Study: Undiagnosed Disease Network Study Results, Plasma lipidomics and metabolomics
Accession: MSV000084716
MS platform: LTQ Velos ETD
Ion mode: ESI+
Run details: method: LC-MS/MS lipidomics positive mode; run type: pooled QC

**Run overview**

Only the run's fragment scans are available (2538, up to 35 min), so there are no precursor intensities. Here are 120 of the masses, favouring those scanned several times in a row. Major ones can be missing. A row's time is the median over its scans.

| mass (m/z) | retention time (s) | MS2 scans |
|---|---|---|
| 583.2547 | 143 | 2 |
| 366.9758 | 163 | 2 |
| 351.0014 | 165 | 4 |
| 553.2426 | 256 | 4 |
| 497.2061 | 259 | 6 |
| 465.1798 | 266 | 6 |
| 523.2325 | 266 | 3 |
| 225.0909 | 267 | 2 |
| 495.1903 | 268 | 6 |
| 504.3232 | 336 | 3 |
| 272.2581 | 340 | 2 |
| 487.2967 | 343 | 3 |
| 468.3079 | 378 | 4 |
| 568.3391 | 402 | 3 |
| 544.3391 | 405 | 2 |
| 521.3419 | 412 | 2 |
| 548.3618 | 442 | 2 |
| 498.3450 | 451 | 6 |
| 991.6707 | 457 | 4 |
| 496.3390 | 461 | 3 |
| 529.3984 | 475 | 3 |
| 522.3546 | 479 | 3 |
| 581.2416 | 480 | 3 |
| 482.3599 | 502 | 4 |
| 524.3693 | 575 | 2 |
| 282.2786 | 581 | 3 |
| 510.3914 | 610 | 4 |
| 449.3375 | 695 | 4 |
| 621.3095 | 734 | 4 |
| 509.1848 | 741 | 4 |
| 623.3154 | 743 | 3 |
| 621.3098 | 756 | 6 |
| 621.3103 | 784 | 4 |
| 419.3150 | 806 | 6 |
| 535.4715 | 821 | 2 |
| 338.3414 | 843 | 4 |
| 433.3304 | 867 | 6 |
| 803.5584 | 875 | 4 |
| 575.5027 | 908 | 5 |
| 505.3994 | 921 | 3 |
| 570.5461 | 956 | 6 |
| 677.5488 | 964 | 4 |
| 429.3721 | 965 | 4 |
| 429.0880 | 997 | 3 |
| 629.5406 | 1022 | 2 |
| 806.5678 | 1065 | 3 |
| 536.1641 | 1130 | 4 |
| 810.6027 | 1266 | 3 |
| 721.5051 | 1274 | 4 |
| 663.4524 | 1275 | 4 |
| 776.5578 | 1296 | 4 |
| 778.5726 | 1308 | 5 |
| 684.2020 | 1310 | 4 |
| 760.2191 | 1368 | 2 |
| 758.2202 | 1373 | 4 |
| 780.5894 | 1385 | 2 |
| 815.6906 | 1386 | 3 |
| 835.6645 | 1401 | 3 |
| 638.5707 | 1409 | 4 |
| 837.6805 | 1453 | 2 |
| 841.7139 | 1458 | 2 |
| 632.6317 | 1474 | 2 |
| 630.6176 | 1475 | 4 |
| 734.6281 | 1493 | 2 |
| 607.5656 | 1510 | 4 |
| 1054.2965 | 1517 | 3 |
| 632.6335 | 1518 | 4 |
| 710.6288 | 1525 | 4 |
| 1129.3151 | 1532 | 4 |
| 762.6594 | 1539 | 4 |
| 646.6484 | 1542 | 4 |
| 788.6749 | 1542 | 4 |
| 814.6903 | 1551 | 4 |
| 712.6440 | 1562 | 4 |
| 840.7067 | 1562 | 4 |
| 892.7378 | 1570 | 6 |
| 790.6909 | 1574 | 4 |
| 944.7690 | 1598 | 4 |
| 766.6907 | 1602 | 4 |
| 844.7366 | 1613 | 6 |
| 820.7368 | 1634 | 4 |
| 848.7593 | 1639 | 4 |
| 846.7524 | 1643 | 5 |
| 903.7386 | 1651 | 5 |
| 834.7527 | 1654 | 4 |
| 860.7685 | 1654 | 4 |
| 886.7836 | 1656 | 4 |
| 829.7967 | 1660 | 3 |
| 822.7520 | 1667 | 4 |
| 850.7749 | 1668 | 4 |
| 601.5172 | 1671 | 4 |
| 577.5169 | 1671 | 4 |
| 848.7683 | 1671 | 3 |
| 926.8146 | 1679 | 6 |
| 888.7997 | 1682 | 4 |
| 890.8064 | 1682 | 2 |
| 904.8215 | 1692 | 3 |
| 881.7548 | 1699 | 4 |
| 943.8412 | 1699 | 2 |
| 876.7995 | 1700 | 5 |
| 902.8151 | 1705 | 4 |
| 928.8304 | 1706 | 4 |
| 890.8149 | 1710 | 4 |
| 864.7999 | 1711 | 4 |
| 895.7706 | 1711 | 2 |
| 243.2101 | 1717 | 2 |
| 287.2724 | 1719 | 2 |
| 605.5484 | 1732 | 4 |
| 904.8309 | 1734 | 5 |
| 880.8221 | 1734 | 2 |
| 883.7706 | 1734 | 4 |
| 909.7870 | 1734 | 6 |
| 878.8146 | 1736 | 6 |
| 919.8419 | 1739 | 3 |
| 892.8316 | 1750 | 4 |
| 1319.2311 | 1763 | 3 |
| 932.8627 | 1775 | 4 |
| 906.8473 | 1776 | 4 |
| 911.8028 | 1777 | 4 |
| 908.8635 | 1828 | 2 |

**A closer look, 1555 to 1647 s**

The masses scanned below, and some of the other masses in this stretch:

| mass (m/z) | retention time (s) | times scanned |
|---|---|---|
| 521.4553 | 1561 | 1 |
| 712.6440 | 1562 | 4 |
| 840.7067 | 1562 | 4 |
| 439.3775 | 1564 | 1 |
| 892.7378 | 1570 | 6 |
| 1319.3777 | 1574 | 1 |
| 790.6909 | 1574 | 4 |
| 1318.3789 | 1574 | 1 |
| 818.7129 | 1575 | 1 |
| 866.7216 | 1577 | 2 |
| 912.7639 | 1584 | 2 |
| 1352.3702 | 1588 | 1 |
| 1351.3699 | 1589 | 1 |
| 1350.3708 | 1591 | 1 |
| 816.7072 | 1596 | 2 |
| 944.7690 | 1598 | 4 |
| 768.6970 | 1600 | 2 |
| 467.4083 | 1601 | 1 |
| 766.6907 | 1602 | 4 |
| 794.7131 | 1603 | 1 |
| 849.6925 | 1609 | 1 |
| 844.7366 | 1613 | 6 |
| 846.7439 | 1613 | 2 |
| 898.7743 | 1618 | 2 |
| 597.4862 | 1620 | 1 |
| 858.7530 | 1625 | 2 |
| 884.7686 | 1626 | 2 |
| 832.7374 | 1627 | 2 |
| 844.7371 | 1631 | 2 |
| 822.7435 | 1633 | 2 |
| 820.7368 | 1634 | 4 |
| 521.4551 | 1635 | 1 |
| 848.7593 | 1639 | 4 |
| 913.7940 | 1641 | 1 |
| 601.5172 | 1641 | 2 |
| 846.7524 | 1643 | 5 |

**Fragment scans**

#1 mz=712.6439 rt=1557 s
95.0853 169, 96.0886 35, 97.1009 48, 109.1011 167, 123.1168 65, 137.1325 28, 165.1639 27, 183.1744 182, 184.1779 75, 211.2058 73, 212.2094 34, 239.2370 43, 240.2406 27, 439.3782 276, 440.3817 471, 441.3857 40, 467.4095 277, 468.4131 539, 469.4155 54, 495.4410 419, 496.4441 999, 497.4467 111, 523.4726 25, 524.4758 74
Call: triacylglycerol; TG 40:0; C43H82O6; [M+NH4]+.
Peaks:
- m/z 95.0853 C7H11+
- m/z 97.1009 C7H13+
- m/z 109.1011 C8H13+
- m/z 123.1168 C9H15+
- m/z 183.1744 C12H23O+
- m/z 211.2058 C14H27O+
- m/z 239.2370 C16H31O+
- m/z 439.3782 C27H51O4+
- m/z 467.4095 C29H55O4+
- m/z 495.4410 C31H59O4+

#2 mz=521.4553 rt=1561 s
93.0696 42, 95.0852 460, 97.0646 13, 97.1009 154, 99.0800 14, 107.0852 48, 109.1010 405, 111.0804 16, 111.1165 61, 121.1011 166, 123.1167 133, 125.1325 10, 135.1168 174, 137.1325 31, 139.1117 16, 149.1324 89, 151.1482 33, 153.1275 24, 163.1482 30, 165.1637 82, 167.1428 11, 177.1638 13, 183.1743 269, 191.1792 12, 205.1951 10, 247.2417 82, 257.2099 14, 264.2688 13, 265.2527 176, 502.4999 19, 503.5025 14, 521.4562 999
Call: Ion formula C33H61O4+; adduct and structure open. Confidence 1.00.
Peaks:
- m/z 93.0696 C7H9+
- m/z 95.0852 C7H11+
- m/z 97.1009 C7H13+
- m/z 107.0852 C8H11+
- m/z 109.1010 C8H13+
- m/z 111.1165 C8H15+
- m/z 121.1011 C9H13+
- m/z 123.1167 C9H15+
- m/z 135.1168 C10H15+
- m/z 137.1325 C10H17+
- m/z 149.1324 C11H17+
- m/z 151.1482 C11H19+
- m/z 153.1275 C10H17O+
- m/z 163.1482 C12H19+
- m/z 165.1637 C12H21+
- m/z 183.1743 C12H23O+
- m/z 247.2417 C18H31+
- m/z 265.2527 C18H33O+
- m/z 521.4562 C33H61O4+ precursor

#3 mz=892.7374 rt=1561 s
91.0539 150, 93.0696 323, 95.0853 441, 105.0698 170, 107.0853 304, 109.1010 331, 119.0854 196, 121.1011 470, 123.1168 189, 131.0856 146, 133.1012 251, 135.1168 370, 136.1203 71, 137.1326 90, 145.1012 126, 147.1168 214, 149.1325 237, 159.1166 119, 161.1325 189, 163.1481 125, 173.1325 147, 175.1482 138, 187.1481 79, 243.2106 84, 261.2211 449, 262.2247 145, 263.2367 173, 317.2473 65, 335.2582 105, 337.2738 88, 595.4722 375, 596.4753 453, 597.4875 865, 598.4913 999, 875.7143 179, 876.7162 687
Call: triacylglycerol; TG 54:8; C57H94O6; [M+NH4]+. Only the total of carbons and double bonds is known.
Peaks:
- m/z 91.0539 C7H7+
- m/z 93.0696 C7H9+
- m/z 95.0853 C7H11+
- m/z 105.0698 C8H9+
- m/z 107.0853 C8H11+
- m/z 109.1010 C8H13+
- m/z 119.0854 C9H11+
- m/z 121.1011 C9H13+
- m/z 123.1168 C9H15+
- m/z 131.0856 C10H11+
- m/z 133.1012 C10H13+
- m/z 135.1168 C10H15+
- m/z 137.1326 C10H17+
- m/z 145.1012 C11H13+
- m/z 147.1168 C11H15+
- m/z 149.1325 C11H17+
- m/z 159.1166 C12H15+
- m/z 161.1325 C12H17+
- m/z 163.1481 C12H19+
- m/z 173.1325 C13H17+
- m/z 175.1482 C13H19+
- m/z 187.1481 C14H19+
- m/z 243.2106 C18H27+
- m/z 261.2211 C18H29O+
- m/z 263.2367 C18H31O+
- m/z 317.2473 C21H33O2+
- m/z 335.2582 C21H35O3+
- m/z 337.2738 C21H37O3+
- m/z 595.4722 C39H63O4+
- m/z 597.4875 C39H65O4+
- m/z 875.7143 C57H95O6+ (NH3 lost)
- m/z 876.7162 C57H96O6+•

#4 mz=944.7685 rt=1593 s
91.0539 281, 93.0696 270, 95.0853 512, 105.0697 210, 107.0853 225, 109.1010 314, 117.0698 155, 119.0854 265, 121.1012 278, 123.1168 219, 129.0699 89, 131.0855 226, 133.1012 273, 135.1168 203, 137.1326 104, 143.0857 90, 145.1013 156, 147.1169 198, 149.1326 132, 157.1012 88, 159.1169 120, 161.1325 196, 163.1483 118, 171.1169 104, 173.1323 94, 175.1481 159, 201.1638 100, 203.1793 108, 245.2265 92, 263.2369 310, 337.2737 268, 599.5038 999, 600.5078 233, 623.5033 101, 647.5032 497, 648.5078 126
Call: [M+NH4]+ of TG 58:10, C61H98O6 (rule-based lipid annotation).
Peaks:
- m/z 91.0539 C7H7+
- m/z 93.0696 C7H9+
- m/z 95.0853 C7H11+
- m/z 105.0697 C8H9+
- m/z 107.0853 C8H11+
- m/z 109.1010 C8H13+
- m/z 117.0698 C9H9+
- m/z 119.0854 C9H11+
- m/z 121.1012 C9H13+
- m/z 123.1168 C9H15+
- m/z 129.0699 C10H9+
- m/z 131.0855 C10H11+
- m/z 133.1012 C10H13+
- m/z 135.1168 C10H15+
- m/z 137.1326 C10H17+
- m/z 143.0857 C11H11+
- m/z 145.1013 C11H13+
- m/z 147.1169 C11H15+
- m/z 149.1326 C11H17+
- m/z 157.1012 C12H13+
- m/z 159.1169 C12H15+
- m/z 161.1325 C12H17+
- m/z 163.1483 C12H19+
- m/z 171.1169 C13H15+
- m/z 173.1323 C13H17+
- m/z 175.1481 C13H19+
- m/z 201.1638 C15H21+
- m/z 203.1793 C15H23+
- m/z 245.2265 C18H29+
- m/z 263.2369 C18H31O+
- m/z 337.2737 C21H37O3+
- m/z 599.5038 C39H67O4+
- m/z 623.5033 C41H67O4+
- m/z 647.5032 C43H67O4+

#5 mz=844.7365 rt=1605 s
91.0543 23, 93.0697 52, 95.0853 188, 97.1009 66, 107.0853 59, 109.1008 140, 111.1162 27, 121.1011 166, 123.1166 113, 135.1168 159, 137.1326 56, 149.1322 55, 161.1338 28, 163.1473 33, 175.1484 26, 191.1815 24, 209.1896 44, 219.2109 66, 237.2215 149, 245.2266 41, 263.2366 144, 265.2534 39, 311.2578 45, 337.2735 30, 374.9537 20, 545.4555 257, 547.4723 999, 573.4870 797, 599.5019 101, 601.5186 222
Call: triacylglycerol; TG 50:4; C53H94O6; [M+NH4]+. Sum composition; the individual chains are not resolved.
Peaks:
- m/z 93.0697 C7H9+
- m/z 95.0853 C7H11+
- m/z 97.1009 C7H13+
- m/z 107.0853 C8H11+
- m/z 109.1008 C8H13+
- m/z 121.1011 C9H13+
- m/z 123.1166 C9H15+
- m/z 135.1168 C10H15+
- m/z 137.1326 C10H17+
- m/z 149.1322 C11H17+
- m/z 209.1896 C14H25O+
- m/z 219.2109 C16H27+
- m/z 237.2215 C16H29O+
- m/z 245.2266 C18H29+
- m/z 263.2366 C18H31O+
- m/z 311.2578 C19H35O3+
- m/z 545.4555 C35H61O4+
- m/z 547.4723 C35H63O4+
- m/z 573.4870 C37H65O4+
- m/z 599.5019 C39H67O4+
- m/z 601.5186 C39H69O4+

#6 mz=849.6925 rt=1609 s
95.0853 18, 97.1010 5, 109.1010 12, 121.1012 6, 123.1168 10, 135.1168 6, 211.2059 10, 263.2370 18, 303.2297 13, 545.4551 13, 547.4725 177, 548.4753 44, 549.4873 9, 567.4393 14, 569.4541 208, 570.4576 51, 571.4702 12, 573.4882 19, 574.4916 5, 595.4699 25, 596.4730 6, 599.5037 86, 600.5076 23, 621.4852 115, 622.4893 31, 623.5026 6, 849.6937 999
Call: Appears at about the same time as scan 5, and the two masses fit one molecule, C53H94O6, as [M+NH4]+ there and [M+Na]+ here. The ion is then C53H94NaO6+.
Peaks:
- m/z 95.0853 C7H11+
- m/z 109.1010 C8H13+
- m/z 123.1168 C9H15+
- m/z 211.2059 C14H27O+
- m/z 263.2370 C18H31O+
- m/z 303.2297 C18H32NaO2+
- m/z 547.4725 C35H63O4+
- m/z 573.4882 C37H65O4+
- m/z 599.5037 C39H67O4+
- m/z 621.4852 C39H66NaO4+
- m/z 849.6937 C53H94NaO6+ precursor

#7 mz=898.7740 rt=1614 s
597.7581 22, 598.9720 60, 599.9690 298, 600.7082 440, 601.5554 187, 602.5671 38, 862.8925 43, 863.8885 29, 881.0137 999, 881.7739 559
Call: Ion formula C57H102NO6+; adduct and structure open. The selected precursor is its M+2 isotope peak.

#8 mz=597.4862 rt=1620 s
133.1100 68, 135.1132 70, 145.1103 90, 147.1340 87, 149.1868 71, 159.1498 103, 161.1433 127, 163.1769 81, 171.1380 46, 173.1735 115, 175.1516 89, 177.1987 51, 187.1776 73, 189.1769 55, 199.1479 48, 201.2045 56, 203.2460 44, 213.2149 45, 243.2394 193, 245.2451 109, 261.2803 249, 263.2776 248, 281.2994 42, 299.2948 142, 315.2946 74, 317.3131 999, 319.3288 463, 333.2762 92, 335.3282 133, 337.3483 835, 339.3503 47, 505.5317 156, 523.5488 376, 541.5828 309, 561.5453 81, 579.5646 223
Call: Tentative composition C39H65O4+. A better scan would help confirm this.

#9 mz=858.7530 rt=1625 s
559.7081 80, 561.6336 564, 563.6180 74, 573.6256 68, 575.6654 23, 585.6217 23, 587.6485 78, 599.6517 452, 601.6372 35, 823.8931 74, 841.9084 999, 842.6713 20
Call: Tentative composition C54H100NO6+.

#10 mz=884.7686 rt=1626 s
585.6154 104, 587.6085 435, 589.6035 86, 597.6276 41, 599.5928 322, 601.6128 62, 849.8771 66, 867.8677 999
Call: Tentative composition C56H102NO6+. A better scan would help confirm this. Some main peaks are unassigned, so the spectrum may be mixed.

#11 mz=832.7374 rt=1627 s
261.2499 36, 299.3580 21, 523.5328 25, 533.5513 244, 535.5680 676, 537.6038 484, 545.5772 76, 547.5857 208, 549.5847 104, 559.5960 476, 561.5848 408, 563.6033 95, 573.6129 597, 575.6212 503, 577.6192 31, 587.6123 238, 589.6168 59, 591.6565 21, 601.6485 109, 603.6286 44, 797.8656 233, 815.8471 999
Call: Tentative composition C52H98NO6+.

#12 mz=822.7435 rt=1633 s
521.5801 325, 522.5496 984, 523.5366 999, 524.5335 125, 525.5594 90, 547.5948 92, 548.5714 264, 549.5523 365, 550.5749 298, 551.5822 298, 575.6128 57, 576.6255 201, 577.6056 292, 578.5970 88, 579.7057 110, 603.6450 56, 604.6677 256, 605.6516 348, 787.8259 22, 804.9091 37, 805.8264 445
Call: Tentative composition C51H98NO6+. The selected precursor is its M+2 isotope peak.

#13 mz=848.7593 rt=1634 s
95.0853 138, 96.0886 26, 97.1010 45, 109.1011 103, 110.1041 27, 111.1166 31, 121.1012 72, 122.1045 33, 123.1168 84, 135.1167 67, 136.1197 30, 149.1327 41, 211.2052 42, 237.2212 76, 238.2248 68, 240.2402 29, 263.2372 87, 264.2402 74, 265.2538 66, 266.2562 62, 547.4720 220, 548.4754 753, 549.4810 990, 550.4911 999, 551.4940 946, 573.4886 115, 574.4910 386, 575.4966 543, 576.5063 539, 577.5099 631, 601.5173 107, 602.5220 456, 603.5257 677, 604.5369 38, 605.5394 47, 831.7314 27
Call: Ion formula C53H100NO6+; adduct and structure open. The selected precursor is its M+2 isotope peak.

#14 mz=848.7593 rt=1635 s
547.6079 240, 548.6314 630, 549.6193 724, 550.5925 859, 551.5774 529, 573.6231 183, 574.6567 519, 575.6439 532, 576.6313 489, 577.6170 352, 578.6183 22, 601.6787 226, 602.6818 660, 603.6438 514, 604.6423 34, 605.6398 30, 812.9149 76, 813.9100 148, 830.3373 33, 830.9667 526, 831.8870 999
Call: Ion formula C53H100NO6+; adduct and structure open. The selected precursor is its M+2 isotope peak.

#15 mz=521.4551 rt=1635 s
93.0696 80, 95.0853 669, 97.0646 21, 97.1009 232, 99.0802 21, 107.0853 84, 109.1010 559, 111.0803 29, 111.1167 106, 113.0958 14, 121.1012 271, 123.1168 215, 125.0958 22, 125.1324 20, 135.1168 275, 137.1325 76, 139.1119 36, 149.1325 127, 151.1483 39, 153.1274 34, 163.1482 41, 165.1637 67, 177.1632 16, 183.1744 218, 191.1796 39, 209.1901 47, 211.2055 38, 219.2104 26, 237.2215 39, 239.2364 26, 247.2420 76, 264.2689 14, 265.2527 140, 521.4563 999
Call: Ion formula C33H61O4+; adduct and structure open. Confidence 1.00.
Peaks:
- m/z 93.0696 C7H9+
- m/z 95.0853 C7H11+
- m/z 97.1009 C7H13+
- m/z 107.0853 C8H11+
- m/z 109.1010 C8H13+
- m/z 111.0803 C7H11O+
- m/z 111.1167 C8H15+
- m/z 121.1012 C9H13+
- m/z 123.1168 C9H15+
- m/z 135.1168 C10H15+
- m/z 137.1325 C10H17+
- m/z 139.1119 C9H15O+
- m/z 149.1325 C11H17+
- m/z 151.1483 C11H19+
- m/z 153.1274 C10H17O+
- m/z 163.1482 C12H19+
- m/z 165.1637 C12H21+
- m/z 183.1744 C12H23O+
- m/z 191.1796 C14H23+
- m/z 209.1901 C14H25O+
- m/z 211.2055 C14H27O+
- m/z 237.2215 C16H29O+
- m/z 247.2420 C18H31+
- m/z 265.2527 C18H33O+
- m/z 521.4563 C33H61O4+ precursor

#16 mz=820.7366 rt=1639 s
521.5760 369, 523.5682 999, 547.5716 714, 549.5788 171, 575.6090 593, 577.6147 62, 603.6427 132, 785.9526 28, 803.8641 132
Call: Ion formula C51H98NO6+; adduct and structure open. A better scan would help confirm this.

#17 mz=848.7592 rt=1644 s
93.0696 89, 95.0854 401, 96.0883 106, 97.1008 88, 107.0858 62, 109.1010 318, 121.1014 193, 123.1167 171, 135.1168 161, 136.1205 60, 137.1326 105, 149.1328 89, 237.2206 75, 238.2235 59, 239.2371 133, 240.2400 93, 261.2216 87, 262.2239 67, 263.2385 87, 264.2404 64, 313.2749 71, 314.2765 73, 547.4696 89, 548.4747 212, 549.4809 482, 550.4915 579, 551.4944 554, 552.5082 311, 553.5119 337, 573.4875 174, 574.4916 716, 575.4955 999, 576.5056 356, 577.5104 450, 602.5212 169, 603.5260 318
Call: Ion formula C53H100NO6+; adduct and structure open. The selected precursor is its M+2 isotope peak.

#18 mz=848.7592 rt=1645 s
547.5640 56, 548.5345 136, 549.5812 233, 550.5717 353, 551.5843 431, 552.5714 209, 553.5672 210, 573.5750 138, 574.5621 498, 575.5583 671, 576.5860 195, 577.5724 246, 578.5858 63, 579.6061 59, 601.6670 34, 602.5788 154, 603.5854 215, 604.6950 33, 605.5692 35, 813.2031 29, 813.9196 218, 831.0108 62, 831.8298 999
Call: Tentative composition C53H100NO6+. The selected precursor is its M+2 isotope peak.

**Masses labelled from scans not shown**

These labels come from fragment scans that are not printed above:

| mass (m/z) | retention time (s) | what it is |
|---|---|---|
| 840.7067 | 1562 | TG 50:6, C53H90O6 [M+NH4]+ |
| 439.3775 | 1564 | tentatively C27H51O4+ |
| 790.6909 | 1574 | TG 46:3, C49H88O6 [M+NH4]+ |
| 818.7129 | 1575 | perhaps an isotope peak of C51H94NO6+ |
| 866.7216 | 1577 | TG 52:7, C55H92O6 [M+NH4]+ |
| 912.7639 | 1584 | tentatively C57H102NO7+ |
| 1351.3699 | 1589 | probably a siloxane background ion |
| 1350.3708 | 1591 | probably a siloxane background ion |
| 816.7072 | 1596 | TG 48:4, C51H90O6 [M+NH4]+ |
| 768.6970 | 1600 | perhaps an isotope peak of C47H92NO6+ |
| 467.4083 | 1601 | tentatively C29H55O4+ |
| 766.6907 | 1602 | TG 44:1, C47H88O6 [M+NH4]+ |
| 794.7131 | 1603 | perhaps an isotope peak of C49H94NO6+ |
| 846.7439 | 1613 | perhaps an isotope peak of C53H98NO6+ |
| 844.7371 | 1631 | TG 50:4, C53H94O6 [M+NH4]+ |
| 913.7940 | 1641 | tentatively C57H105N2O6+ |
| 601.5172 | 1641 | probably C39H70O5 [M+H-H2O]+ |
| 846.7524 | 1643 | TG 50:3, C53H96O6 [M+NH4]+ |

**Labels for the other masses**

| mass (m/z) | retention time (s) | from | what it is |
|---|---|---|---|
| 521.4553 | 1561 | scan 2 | C33H61O4+ |
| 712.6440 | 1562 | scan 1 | TG 40:0, C43H82O6 [M+NH4]+ |
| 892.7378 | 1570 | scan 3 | TG 54:8, C57H94O6 [M+NH4]+ |
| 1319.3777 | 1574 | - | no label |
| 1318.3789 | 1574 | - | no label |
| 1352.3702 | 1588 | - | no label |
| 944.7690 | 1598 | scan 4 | TG 58:10, C61H98O6 [M+NH4]+ |
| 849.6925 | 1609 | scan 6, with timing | probably [M+Na]+ of the molecule that gives 844.7366 (TG 50:4) |
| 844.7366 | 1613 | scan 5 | TG 50:4, C53H94O6 [M+NH4]+ |
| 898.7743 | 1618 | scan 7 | perhaps an isotope peak of C57H102NO6+ |
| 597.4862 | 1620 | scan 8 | tentatively C39H65O4+ |
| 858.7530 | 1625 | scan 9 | tentatively C54H100NO6+ |
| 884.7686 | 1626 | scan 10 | tentatively C56H102NO6+ (the spectrum may be mixed) |
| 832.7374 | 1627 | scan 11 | tentatively C52H98NO6+ |
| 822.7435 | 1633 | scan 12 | perhaps an isotope peak of C51H98NO6+ |
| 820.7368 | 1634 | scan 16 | probably C51H98NO6+ |
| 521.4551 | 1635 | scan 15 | C33H61O4+ |
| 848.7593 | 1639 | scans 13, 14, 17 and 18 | perhaps an isotope peak of C53H100NO6+ |

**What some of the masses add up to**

- At 1613 s, 2 masses probably come from one molecule, TG 50:4 (C53H94O6): 844.7366 [M+NH4]+ and 849.6925 [M+Na]+.